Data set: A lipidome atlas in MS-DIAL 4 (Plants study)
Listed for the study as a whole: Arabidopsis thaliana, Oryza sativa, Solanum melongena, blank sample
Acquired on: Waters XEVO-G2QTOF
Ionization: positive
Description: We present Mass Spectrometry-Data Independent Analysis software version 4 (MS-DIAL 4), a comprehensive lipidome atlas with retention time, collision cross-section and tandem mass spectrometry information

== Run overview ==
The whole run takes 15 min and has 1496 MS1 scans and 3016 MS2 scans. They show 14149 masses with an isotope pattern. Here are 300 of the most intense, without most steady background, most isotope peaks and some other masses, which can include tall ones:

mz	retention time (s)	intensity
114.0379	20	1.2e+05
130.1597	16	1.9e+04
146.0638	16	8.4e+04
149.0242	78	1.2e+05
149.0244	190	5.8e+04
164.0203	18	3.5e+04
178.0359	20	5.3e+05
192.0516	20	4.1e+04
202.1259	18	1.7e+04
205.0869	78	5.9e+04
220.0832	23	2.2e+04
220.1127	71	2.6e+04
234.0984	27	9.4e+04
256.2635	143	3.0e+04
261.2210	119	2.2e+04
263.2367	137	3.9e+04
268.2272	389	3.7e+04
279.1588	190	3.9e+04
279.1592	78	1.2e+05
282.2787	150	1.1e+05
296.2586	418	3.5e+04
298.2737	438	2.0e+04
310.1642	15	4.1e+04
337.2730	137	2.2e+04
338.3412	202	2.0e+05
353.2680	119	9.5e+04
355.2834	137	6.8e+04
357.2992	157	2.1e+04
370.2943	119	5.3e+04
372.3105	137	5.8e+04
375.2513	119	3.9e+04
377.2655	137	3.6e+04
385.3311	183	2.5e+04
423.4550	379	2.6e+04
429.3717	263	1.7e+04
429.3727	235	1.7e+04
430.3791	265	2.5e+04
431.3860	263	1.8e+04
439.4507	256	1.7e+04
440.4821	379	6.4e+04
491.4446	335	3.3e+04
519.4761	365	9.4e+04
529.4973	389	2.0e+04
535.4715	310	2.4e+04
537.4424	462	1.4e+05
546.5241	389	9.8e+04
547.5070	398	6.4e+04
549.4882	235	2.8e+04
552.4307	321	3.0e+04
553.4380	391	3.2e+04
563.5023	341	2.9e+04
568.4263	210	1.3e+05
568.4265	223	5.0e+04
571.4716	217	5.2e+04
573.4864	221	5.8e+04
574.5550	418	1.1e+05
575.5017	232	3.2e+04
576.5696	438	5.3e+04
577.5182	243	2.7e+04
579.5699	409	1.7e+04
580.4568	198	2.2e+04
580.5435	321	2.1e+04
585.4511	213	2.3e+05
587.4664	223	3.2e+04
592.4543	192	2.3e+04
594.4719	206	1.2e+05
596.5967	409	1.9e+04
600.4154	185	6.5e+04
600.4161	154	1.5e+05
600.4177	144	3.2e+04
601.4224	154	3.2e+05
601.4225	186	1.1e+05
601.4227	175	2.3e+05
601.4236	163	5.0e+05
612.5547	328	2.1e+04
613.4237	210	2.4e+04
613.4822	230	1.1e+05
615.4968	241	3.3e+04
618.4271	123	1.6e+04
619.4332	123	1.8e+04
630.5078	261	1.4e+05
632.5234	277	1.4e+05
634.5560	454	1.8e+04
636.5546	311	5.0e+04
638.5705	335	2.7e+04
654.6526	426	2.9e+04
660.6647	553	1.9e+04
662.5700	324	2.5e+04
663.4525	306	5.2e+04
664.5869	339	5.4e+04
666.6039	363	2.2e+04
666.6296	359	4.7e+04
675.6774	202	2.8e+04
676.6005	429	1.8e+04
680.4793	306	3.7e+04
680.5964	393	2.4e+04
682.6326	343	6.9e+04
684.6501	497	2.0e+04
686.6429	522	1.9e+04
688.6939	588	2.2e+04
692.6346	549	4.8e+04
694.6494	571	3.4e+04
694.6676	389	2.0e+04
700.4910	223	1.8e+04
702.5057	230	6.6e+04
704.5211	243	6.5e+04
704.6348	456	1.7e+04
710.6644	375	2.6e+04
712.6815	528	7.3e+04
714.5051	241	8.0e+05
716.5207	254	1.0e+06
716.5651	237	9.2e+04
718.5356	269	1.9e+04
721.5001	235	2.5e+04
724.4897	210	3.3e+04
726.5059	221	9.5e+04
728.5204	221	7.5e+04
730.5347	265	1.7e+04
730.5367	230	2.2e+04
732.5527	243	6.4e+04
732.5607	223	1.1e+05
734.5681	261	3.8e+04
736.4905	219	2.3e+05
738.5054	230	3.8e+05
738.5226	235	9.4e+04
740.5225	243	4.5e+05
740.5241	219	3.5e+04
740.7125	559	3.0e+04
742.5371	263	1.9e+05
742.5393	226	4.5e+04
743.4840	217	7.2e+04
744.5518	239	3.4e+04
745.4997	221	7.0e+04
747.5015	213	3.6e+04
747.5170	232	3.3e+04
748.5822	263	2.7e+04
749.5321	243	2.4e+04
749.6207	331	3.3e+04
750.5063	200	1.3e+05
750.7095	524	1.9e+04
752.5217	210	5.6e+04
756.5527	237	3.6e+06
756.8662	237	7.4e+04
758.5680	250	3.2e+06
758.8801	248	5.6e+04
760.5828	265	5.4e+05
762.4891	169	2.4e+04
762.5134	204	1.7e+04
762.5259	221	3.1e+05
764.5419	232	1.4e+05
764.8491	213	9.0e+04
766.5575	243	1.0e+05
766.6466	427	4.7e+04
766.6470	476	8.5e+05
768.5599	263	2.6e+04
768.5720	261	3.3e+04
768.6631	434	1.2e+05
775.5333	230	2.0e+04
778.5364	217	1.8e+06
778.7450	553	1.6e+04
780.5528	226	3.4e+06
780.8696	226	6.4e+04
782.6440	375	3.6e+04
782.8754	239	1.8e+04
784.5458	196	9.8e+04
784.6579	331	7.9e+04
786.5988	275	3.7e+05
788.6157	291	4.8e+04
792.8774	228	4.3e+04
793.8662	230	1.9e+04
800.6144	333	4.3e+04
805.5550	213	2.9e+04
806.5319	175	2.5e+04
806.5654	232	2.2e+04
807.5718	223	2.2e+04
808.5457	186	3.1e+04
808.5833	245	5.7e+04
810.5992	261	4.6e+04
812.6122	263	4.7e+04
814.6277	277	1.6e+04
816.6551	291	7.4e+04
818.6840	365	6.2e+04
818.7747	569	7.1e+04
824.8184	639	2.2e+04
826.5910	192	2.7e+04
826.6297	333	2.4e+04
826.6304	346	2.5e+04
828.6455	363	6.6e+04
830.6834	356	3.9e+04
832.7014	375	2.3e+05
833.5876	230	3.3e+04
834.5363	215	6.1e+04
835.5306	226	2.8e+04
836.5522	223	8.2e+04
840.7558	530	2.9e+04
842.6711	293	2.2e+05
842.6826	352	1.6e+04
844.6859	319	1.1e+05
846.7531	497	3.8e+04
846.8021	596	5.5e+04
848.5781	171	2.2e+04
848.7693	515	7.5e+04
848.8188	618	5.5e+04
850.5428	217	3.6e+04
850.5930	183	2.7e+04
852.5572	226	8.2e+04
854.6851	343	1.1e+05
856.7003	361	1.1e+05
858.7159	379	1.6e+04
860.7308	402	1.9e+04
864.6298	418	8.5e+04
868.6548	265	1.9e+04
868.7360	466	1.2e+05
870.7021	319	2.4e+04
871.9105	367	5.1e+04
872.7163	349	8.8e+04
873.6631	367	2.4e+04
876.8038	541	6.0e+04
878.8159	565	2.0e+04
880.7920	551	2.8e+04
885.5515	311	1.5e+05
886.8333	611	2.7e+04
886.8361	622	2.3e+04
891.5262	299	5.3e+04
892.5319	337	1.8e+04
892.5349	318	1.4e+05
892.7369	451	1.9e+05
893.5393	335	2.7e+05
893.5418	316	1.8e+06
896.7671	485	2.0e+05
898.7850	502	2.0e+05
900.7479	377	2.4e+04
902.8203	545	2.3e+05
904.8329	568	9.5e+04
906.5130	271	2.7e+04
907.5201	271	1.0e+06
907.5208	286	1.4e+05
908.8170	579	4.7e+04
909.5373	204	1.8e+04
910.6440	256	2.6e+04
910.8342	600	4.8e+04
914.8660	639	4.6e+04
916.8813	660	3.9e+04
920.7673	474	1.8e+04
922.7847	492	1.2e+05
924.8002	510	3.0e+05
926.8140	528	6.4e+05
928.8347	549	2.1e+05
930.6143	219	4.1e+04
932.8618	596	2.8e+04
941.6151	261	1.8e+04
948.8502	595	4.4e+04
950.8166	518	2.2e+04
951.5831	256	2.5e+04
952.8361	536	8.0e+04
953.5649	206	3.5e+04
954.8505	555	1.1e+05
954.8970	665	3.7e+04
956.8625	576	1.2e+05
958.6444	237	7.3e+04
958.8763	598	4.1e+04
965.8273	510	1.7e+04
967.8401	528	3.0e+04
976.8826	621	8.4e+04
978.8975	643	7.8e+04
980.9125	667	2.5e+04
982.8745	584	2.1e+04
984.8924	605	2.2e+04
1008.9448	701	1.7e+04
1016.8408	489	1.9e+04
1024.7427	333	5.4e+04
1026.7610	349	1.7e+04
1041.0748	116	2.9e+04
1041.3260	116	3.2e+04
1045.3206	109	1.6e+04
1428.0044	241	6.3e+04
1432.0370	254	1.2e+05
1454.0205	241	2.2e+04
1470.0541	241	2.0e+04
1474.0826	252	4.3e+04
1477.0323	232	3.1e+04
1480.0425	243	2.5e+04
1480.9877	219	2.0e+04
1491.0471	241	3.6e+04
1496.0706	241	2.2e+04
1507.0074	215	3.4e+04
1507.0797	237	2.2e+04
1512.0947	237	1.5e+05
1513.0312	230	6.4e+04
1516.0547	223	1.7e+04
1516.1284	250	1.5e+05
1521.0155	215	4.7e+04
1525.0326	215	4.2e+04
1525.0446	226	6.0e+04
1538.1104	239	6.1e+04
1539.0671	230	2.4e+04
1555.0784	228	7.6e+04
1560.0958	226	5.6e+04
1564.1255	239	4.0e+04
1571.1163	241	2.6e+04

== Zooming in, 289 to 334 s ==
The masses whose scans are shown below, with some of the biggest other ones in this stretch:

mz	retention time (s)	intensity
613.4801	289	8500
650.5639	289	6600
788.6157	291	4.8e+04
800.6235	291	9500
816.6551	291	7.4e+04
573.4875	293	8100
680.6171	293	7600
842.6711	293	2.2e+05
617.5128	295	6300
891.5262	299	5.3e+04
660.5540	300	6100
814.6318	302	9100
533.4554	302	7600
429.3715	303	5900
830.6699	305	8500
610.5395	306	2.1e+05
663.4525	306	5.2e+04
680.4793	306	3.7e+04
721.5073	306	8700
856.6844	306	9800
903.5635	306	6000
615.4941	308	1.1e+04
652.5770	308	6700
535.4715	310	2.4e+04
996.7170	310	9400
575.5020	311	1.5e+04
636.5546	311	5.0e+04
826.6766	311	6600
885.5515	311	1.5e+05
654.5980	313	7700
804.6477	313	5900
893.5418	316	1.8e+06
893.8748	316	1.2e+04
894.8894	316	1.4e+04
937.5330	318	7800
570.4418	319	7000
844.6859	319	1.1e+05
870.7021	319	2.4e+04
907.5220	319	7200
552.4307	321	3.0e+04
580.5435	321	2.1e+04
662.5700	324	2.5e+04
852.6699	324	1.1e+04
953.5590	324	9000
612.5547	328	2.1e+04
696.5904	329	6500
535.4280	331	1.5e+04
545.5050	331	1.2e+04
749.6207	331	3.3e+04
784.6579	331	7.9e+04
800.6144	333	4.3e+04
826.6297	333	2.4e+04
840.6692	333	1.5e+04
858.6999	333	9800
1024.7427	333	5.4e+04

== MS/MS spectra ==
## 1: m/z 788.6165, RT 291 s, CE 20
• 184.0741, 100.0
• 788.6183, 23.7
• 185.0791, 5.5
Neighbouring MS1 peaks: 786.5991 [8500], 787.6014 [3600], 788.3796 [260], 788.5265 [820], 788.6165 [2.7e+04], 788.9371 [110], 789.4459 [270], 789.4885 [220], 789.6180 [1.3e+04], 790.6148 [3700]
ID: Likely formula C44H86NO8P ([M+H]+, ion C44H87NO8P+). (p = 0.83). Likely class: Glycerophospholipids. A better scan would help confirm this.
Peaks: m/z 184.0741 C5H15NO4P+; m/z 788.6183 C44H87NO8P+ (precursor)

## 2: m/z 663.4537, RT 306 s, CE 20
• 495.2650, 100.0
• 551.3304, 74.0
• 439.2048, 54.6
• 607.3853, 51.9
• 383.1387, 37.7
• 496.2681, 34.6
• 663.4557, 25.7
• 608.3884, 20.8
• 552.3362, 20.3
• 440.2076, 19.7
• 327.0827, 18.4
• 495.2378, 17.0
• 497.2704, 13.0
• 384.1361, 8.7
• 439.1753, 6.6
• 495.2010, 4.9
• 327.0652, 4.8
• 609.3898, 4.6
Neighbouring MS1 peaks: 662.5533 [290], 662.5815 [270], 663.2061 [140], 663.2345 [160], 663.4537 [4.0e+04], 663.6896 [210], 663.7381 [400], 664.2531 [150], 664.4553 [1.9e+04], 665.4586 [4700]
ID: C42H63O4P, seen as [M+H]+. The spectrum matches Tris(2,4-di-tert-butylphenyl)phosphate, CC(C)(C)c1ccc(OP(=O)(Oc2ccc(C(C)(C)C)cc2C(C)(C)C)Oc2ccc(C(C)(C)C)cc2C(C)(C)C)c(C(C)(C)C)c1 (MSI level 2). Compound class: Organic acids and derivatives / Organic phosphoric acids and derivatives.
Peaks: m/z 439.2048 C26H32O4P+; m/z 495.2650 C30H40O4P+ loss of C12H24; m/z 551.3304 C34H48O4P+ loss of C8H16; m/z 663.4557 C42H64O4P+ (precursor)

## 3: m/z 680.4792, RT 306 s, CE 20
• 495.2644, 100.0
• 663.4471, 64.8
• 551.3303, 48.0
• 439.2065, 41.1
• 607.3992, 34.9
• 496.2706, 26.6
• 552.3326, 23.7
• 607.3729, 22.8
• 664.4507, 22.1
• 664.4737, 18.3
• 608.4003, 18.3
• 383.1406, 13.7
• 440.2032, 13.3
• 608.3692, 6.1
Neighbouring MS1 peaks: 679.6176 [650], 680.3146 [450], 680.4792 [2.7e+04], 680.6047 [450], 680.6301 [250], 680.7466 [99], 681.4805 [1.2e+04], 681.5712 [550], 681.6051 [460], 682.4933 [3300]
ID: Appears at about the same time as scan 2, and the two masses fit one molecule, C42H63O4P, as [M+H]+ there and [M+NH4]+ here. That would make the ion C42H67NO4P+.
Peaks: m/z 383.1406 C22H24O4P+; m/z 439.2065 C26H32O4P+; m/z 440.2032 C25H31NO4P+; m/z 495.2644 C30H40O4P+ loss of C12H27N; m/z 551.3303 C34H48O4P+ loss of C8H19N; m/z 608.4003 C38H57O4P+•

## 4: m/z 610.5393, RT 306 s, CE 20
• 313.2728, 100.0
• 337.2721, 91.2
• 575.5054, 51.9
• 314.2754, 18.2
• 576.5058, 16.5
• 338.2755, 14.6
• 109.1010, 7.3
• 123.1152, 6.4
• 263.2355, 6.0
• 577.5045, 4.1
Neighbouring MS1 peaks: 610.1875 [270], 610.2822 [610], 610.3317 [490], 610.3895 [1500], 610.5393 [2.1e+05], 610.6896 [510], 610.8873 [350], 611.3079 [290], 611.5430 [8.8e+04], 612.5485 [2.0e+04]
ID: Level 3: DG 16:0_18:2 | C37H68O5 | [M+NH4]+.
Peaks: m/z 109.1010 C8H13+; m/z 313.2728 C19H37O3+; m/z 575.5054 C37H67O4+ loss of H2O + NH3

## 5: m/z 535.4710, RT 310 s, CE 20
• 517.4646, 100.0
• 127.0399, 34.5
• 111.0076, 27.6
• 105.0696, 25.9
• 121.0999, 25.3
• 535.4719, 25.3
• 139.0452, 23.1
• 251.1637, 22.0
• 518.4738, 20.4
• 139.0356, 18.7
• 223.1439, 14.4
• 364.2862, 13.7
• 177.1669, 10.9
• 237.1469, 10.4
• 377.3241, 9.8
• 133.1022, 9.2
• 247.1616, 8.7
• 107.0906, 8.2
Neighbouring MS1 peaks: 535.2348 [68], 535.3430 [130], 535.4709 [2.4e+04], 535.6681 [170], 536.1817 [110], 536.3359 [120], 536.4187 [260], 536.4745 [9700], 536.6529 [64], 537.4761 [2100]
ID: Tentative composition C34H63O4+. (p = 0.64).
Peaks: m/z 105.0696 C8H9+; m/z 111.0076 C5H3O3+; m/z 127.0399 C6H7O3+; m/z 133.1022 C10H13+; m/z 251.1637 C15H23O3+; m/z 517.4646 C34H61O3+ loss of H2O; m/z 518.4738 C34H62O3+•; m/z 535.4719 C34H63O4+ (precursor)

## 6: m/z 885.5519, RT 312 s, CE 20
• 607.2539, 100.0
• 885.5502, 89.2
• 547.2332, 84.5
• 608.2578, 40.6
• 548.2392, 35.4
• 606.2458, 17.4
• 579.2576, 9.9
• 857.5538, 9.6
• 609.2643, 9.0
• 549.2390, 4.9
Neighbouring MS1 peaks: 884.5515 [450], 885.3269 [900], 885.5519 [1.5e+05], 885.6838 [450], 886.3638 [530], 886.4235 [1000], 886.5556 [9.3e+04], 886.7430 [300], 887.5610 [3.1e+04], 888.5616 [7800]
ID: Likely formula C55H72N4O6 ([M+H]+, ion C55H73N4O6+). (p = 0.90). Likely class: Tetrapyrroles and derivatives.
Peaks: m/z 547.2332 C33H31N4O4+; m/z 606.2458 C35H34N4O6+•; m/z 607.2539 C35H35N4O6+; m/z 885.5502 C55H73N4O6+ (precursor)

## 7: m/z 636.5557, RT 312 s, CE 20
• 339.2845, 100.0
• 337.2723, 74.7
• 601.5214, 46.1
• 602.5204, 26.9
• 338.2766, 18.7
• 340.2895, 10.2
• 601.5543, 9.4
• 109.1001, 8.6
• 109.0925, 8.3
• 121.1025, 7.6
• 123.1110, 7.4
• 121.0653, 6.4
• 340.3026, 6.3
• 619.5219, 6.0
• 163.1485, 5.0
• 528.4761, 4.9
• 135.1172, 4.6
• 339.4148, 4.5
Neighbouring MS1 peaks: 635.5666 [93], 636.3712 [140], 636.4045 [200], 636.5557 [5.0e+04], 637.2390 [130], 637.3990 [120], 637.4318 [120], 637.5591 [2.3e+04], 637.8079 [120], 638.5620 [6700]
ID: Ion formula C39H74NO5+; adduct and structure open. A better scan would help confirm this.

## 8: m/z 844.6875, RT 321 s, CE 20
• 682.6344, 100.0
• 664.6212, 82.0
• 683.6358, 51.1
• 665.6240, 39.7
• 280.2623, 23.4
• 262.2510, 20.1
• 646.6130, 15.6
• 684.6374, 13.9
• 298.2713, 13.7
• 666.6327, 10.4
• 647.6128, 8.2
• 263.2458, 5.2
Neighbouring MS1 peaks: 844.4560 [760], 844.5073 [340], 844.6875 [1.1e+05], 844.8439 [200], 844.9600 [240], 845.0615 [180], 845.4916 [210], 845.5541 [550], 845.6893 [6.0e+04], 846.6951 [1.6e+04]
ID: Likely formula C48H93NO10 ([M+H]+, ion C48H94NO10+). (p = 0.98). Likely class: Sphingolipids.
Peaks: m/z 646.6130 C42H80NO3+ loss of C6H14O7; m/z 647.6128 C46H79O+; m/z 664.6212 C46H80O2+•; m/z 666.6327 C46H82O2+•; m/z 682.6344 C42H84NO5+ loss of C6H10O5; m/z 683.6358 C46H83O3+

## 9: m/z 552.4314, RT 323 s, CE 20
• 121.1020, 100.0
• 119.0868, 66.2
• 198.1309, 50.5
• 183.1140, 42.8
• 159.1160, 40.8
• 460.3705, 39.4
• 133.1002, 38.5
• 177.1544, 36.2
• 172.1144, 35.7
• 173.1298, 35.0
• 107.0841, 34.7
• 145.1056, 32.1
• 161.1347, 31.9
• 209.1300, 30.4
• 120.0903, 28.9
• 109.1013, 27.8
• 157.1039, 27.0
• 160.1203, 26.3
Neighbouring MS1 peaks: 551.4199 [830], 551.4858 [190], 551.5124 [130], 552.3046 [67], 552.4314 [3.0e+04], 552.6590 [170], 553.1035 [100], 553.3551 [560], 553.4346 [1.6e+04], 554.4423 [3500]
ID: By mass alone: 119.0868 C9H11+, 109.1013 C8H13+.

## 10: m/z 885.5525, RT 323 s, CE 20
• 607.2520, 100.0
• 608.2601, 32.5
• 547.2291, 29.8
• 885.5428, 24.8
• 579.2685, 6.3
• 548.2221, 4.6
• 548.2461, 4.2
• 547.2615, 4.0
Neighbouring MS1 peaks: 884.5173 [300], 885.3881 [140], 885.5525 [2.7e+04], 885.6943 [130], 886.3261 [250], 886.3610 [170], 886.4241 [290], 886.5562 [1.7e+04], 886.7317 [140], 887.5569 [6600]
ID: Tentative composition C55H73N4O6+. A better scan would help confirm this.

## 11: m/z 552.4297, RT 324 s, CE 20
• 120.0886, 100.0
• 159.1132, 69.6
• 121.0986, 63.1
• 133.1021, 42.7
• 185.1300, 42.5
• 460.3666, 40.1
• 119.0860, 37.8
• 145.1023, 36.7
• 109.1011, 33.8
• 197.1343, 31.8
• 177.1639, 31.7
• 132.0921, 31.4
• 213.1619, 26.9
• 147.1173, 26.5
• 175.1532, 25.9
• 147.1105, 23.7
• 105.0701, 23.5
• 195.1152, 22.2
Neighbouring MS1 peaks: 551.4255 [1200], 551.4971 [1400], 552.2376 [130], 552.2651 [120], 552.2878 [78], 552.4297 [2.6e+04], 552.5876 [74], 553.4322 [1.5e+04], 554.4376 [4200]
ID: By mass alone: 147.1173 C11H15+, 145.1023 C11H13+, 133.1021 C10H13+, 119.0860 C9H11+, 109.1011 C8H13+, 105.0701 C8H9+.

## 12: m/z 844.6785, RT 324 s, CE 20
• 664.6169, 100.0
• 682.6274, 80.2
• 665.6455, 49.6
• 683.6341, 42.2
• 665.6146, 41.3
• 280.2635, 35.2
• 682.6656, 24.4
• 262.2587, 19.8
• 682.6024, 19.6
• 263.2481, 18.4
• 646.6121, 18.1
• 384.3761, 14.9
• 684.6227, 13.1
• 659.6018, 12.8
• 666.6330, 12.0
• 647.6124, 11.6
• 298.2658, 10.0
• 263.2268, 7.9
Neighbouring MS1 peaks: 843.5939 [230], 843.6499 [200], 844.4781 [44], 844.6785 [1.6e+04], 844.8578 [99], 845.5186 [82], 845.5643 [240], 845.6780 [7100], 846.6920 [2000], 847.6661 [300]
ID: Tentative composition C48H95NO8P+. This spectrum alone may not be enough to confirm it. (p = 0.62).
Peaks: m/z 280.2635 C18H34NO+; m/z 659.6018 C43H79O4+; m/z 665.6455 C43H85O4+ loss of C5H10NO4P; m/z 682.6274 C42H85NO3P+ loss of C6H10O5; m/z 683.6341 C46H83O3+

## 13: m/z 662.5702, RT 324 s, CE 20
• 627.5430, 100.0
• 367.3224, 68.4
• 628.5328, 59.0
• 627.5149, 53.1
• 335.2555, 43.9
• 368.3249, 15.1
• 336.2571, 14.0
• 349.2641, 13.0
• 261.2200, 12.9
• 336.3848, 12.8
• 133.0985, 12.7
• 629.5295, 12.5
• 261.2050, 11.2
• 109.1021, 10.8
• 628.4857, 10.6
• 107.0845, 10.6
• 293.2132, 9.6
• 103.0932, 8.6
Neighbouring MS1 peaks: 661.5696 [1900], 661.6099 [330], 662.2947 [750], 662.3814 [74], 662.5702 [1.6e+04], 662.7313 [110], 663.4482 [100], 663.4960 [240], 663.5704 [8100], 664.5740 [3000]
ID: Ion formula C41H76NO5+; adduct and structure open. A better scan would help confirm this.

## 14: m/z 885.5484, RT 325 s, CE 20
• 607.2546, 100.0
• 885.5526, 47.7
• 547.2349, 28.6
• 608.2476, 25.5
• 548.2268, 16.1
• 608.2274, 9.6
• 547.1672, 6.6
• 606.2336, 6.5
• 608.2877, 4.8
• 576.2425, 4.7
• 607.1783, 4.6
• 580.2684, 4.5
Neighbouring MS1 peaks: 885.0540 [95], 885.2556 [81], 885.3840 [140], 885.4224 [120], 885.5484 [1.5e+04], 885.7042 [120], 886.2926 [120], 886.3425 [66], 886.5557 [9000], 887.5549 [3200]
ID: Tentative composition C55H73N4O6+. (p = 0.58).
Candidates for C55H72N4O6 [M+H]+, with the chance of each: 0.22 Pheophytin-b, C=Cc1c(C)c2cc3nc(c4c5[nH]c(cc6nc(cc1[nH]2)C(C=O)=C6CC)c(C)c5C(=O)C4C(=O)OC)C(CCC(=O)OCC=C(C)CCCC(C)CCCC(C)CCCC(C)C)C3C; 0.06 C=CC1=C(C)c2cc3[nH]c(c4c5nc(cc6[nH]c(cc1n2)c(C=O)c6CC)C(C)=C5C(=O)C4C(=O)OC)C(CCC(=O)OCC=C(C)CCCC(C)CCCC(C)CCCC(C)C)C3C; 0.04 C=CC1=C(C)C2=NC1=CC1=NC(=C(CC)C1=CO)C=c1[nH]c3c(c1C)C(=O)C(C(=O)OC)C=3C1=NC(=C2)C(C)C1CCC(=O)OCC=C(C)CCCC(C)CCCC(C)CCCC(C)C; 0.03 C=Cc1c(C=O)c2cc3nc(c4c5[nH]c(cc6nc(cc1[nH]2)C(C)=C6CC)c(C)c5C(=O)C4C(=O)OC)C(CCC(=O)OCC=C(C)CCCC(C)CCCC(C)CCCC(C)C)C3C; 0.03 C=Cc1c(C=O)c2cc3nc(c4c5[nH]c(cc6nc(cc1[nH]2)C(C)=C6CC)c(C)c5C(O)=C4C(=O)OC)C(CCC(=O)OCC=C(C)CCCC(C)CCCC(C)CCCC(C)C)C3C; 0.62 not listed
Peaks: m/z 547.1672 C31H23N4O6+; m/z 547.2349 C33H31N4O4+; m/z 576.2425 C36H34NO6+; m/z 580.2684 C36H38NO6+; m/z 607.2546 C35H35N4O6+; m/z 885.5526 C55H73N4O6+ (precursor)

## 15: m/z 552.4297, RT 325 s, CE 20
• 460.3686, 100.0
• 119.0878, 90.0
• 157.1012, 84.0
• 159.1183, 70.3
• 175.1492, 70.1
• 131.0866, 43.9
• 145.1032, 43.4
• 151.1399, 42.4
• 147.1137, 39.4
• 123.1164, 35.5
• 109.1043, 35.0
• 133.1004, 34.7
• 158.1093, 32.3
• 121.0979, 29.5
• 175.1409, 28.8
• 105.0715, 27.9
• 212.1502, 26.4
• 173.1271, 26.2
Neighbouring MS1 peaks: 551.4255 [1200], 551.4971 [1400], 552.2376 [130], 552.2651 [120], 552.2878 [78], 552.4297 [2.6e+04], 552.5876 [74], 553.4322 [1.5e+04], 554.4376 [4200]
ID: By mass alone: 159.1183 C12H15+, 157.1012 C12H13+, 131.0866 C10H11+.

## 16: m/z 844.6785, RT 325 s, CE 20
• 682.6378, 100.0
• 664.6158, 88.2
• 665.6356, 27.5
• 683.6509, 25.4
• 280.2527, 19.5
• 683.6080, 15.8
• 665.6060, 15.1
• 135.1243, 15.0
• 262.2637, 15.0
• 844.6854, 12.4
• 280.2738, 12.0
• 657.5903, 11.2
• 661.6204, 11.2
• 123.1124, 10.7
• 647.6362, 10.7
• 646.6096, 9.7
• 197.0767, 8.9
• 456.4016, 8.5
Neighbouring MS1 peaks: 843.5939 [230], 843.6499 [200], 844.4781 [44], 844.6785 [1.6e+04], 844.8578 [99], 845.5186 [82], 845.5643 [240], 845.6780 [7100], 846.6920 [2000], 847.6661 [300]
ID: Tentative composition C48H95NO8P+. This spectrum alone may not be enough to confirm it. (p = 0.73).
Peaks: m/z 647.6362 C43H83O3+ loss of C5H12NO5P; m/z 682.6378 C42H84NO5+ loss of C6H11O3P; m/z 683.6509 C43H88O3P+ loss of C5H7NO5; m/z 844.6854 C48H95NO8P+ (precursor)

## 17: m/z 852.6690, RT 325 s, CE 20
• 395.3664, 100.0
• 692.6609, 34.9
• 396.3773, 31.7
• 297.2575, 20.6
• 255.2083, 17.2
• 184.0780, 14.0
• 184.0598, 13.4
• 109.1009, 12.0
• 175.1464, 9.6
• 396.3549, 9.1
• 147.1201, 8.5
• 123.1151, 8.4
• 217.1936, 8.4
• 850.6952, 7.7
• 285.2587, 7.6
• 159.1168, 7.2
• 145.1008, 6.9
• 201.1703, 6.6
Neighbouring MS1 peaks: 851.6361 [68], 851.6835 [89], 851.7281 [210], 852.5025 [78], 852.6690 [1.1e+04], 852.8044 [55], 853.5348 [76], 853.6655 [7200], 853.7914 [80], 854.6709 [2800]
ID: Likely formula C53H86O7 ([M+NH4]+, ion C53H90NO7+). (p = 0.80). Likely class: Steroids and steroid derivatives.
Candidates for C53H86O7 [M+NH4]+, with the chance of each: 0.19 CCC=CCC=CCC=CCC=CCCCCC(=O)OCC1OC(OC2CCC3(C)C(=CCC4C3CCC3(C)C(C(C)CCC(CC)C(C)C)CCC43)C2)C(O)C(O)C1O; 0.10 18:3-Glc-Stigmasterol, CCC=CCC=CCC=CCCCCCCCC(=O)OCC1OC(OC2CCC3(C)C(=CCC4C3CCC3(C)C(C(C)C=CC(CC)C(C)C)CCC43)C2)C(O)C(O)C1O; 0.06 C=C(C)C(C=CC(C)C1CCC2C3CC=C4CC(OC5OC(COC(=O)CCCCCCCC=CCC=CCCCCC)C(O)C(O)C5O)CCC4(C)C3CCC12C)CC; 0.65 not listed
Peaks: m/z 109.1009 C8H13+; m/z 145.1008 C11H13+; m/z 159.1168 C12H15+; m/z 285.2587 C21H33+; m/z 297.2575 C22H33+; m/z 395.3664 C29H47+; m/z 396.3773 C29H48+•

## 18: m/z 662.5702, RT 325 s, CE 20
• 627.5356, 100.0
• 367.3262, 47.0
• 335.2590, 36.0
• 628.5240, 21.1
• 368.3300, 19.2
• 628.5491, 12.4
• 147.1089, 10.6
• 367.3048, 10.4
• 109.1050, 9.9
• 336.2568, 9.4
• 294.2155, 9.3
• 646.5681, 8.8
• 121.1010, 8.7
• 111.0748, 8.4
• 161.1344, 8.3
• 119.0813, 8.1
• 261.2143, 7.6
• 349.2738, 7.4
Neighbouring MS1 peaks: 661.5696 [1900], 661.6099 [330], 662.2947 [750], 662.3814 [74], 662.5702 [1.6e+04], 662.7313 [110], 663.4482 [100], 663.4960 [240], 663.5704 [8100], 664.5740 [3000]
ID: Lipid DG 18:3_20:1 (C41H72O5, [M+NH4]+), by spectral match. Chain lengths come from the fragments; sn-positions and double-bond positions are open. Class: diacylglycerol.
Peaks: m/z 335.2590 C21H35O3+; m/z 336.2568 C20H34NO3+; m/z 349.2738 C22H37O3+; m/z 627.5356 C41H71O4+ loss of H2O + NH3; m/z 628.5491 C41H72O4+•

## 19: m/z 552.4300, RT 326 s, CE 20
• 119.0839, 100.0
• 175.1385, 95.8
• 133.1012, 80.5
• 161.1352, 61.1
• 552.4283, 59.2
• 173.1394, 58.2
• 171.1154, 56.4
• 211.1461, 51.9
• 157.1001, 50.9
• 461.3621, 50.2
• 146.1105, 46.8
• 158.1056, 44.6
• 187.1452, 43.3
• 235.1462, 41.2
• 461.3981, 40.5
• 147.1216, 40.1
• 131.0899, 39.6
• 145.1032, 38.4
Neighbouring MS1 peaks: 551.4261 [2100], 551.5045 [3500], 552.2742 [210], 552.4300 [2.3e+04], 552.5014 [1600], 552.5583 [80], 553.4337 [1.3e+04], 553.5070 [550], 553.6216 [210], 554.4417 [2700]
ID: By mass alone: 173.1394 C7H17N4O+, 133.1012 C10H13+.

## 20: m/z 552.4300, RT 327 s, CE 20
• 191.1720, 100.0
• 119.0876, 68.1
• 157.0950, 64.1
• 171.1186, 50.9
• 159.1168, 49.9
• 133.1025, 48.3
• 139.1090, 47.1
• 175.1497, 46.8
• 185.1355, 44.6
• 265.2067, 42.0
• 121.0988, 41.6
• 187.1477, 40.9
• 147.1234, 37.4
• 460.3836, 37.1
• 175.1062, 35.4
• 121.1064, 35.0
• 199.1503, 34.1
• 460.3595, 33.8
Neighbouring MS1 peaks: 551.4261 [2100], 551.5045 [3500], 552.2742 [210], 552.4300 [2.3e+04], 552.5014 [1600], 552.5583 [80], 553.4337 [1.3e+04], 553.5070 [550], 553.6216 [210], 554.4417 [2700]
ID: By mass alone: 171.1186 C13H15+, 133.1025 C10H13+.

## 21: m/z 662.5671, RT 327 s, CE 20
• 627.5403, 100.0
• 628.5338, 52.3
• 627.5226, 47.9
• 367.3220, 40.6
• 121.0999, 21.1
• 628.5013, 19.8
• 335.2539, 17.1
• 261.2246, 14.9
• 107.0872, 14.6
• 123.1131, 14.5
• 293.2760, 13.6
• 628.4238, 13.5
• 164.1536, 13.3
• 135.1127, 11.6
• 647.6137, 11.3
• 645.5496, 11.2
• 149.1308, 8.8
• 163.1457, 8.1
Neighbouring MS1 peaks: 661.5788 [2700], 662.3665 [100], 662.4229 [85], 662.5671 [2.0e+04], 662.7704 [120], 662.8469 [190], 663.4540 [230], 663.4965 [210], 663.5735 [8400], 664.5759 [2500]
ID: Tentative composition C41H76NO5+.

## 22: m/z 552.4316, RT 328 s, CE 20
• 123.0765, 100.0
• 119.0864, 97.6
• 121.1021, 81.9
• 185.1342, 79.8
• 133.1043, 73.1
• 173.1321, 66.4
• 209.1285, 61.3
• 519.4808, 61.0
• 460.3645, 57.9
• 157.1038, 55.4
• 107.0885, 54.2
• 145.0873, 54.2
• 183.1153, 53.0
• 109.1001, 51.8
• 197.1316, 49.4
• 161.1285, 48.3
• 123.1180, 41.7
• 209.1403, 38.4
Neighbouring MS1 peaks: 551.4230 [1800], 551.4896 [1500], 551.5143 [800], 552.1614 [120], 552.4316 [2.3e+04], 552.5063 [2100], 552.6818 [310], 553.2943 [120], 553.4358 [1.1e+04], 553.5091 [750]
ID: By mass alone: 145.0873 C7H13O3+, 123.1180 C9H15+, 119.0864 C9H11+.

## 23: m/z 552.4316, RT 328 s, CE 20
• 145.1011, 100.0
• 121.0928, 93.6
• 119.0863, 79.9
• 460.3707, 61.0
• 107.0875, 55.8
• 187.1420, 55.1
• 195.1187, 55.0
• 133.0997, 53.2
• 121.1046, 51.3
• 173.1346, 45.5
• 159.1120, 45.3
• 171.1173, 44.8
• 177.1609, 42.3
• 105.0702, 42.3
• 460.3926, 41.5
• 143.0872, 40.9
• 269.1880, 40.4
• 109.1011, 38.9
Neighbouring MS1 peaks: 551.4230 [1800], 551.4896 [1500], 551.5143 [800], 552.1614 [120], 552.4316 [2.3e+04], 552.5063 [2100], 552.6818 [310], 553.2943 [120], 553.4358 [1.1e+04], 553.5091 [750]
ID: By mass alone: 171.1173 C13H15+, 143.0872 C11H11+, 119.0863 C9H11+, 109.1011 C8H13+, 105.0702 C8H9+.

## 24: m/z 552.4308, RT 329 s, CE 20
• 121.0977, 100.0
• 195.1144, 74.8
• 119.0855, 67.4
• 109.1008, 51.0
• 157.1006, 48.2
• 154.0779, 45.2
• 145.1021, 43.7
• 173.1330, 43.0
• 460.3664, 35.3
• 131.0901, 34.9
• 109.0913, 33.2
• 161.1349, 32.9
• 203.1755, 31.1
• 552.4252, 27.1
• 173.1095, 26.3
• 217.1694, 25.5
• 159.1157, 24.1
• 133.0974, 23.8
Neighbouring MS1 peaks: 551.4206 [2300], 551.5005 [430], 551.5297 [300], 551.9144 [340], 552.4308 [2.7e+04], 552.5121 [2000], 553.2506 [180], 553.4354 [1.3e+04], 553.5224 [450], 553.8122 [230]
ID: By mass alone: 173.1330 C13H17+, 145.1021 C11H13+, 133.0974 C5H13N2O2+, 119.0855 C9H11+.

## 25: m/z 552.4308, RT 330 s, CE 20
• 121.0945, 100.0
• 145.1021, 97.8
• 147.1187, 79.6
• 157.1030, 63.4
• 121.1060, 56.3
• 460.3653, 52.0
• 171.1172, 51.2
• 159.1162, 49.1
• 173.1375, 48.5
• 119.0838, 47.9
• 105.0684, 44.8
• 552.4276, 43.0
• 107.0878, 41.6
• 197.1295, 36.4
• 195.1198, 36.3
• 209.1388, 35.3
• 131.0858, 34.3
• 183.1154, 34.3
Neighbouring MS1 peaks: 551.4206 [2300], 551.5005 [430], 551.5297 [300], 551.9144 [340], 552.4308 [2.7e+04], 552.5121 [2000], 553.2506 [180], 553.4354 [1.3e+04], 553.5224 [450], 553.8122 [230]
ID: By mass alone: 171.1172 C13H15+, 157.1030 C12H13+, 145.1021 C11H13+, 131.0858 C10H11+.

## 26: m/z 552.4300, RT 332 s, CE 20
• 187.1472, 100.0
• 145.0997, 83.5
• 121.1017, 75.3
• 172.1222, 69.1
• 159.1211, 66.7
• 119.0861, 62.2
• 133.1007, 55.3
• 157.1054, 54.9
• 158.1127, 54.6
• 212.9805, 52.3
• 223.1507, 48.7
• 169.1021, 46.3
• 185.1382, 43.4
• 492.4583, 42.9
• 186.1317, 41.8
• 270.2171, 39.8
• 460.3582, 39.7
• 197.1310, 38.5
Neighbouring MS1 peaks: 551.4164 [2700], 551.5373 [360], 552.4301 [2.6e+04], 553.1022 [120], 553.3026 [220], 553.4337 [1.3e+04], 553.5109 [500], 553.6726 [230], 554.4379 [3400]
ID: By mass alone: 169.1021 C13H13+, 119.0861 C9H11+.

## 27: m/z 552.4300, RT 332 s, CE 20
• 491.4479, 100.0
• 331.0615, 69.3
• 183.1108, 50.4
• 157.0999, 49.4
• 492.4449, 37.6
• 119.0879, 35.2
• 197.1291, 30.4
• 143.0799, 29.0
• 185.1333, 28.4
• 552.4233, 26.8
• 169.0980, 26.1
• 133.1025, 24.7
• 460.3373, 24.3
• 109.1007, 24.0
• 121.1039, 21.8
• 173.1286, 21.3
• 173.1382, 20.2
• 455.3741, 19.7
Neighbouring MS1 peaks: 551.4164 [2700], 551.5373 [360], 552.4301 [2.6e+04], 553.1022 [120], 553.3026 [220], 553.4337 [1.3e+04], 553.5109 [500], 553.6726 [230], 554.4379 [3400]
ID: By mass alone: 133.1025 C10H13+.

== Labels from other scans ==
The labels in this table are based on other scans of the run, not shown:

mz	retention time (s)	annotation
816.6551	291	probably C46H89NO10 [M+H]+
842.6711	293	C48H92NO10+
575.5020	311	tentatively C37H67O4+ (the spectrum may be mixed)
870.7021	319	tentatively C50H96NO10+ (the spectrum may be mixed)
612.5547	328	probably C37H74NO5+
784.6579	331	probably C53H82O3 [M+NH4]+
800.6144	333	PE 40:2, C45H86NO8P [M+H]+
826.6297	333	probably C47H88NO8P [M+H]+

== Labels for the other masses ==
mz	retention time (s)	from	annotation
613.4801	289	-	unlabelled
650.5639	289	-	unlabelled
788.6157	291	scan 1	probably C44H86NO8P [M+H]+
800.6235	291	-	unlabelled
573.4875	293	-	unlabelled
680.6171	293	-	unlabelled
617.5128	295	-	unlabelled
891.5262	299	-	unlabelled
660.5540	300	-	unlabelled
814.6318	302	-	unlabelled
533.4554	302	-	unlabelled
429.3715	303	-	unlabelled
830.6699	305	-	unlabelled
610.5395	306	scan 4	DG 16:0_18:2, C37H68O5 [M+NH4]+
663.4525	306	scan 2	putatively Tris(2,4-di-tert-butylphenyl)phosphate, C42H63O4P [M+H]+, usually a lab contaminant
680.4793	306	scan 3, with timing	probably [M+NH4]+ of the molecule that gives 663.4525 (putatively Tris(2,4-di-tert-butylphenyl)phosphate), usually a lab contaminant
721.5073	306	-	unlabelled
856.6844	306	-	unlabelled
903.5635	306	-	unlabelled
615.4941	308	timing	probably [M+Na]+ of the molecule that gives 610.5395 (DG 16:0_18:2)
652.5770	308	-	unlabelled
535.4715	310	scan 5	tentatively C34H63O4+
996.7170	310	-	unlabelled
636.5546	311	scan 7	probably C39H74NO5+
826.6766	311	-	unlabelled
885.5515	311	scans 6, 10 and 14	probably C55H72N4O6 [M+H]+
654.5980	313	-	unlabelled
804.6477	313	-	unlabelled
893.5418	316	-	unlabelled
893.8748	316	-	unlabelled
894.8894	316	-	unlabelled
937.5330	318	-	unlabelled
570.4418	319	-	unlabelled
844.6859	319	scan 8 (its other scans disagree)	probably C48H93NO10 [M+H]+
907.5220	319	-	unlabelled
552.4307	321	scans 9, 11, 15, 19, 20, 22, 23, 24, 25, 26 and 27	unlabelled
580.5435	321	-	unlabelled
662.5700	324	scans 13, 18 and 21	putatively DG 18:3_20:1, C41H72O5 [M+NH4]+
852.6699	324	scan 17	probably C53H86O7 [M+NH4]+
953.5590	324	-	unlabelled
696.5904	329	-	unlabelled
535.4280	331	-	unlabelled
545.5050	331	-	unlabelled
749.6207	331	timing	probably [M+H-H2O]+ of the molecule that gives 784.6579 (C53H82O3)
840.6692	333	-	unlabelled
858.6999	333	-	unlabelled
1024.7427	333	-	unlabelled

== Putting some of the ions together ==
- At 306 s, 2 masses probably come from one molecule, DG 16:0_18:2 (C37H68O5): 610.5395 [M+NH4]+ and 615.4941 [M+Na]+.
- At 306 s, 2 masses probably come from one molecule, putatively Tris(2,4-di-tert-butylphenyl)phosphate (C42H63O4P), usually a lab contaminant: 663.4525 [M+H]+ and 680.4793 [M+NH4]+.
- At 331 s, 2 masses probably come from one molecule, C53H82O3: 784.6579 [M+NH4]+ and 749.6207 [M+H-H2O]+.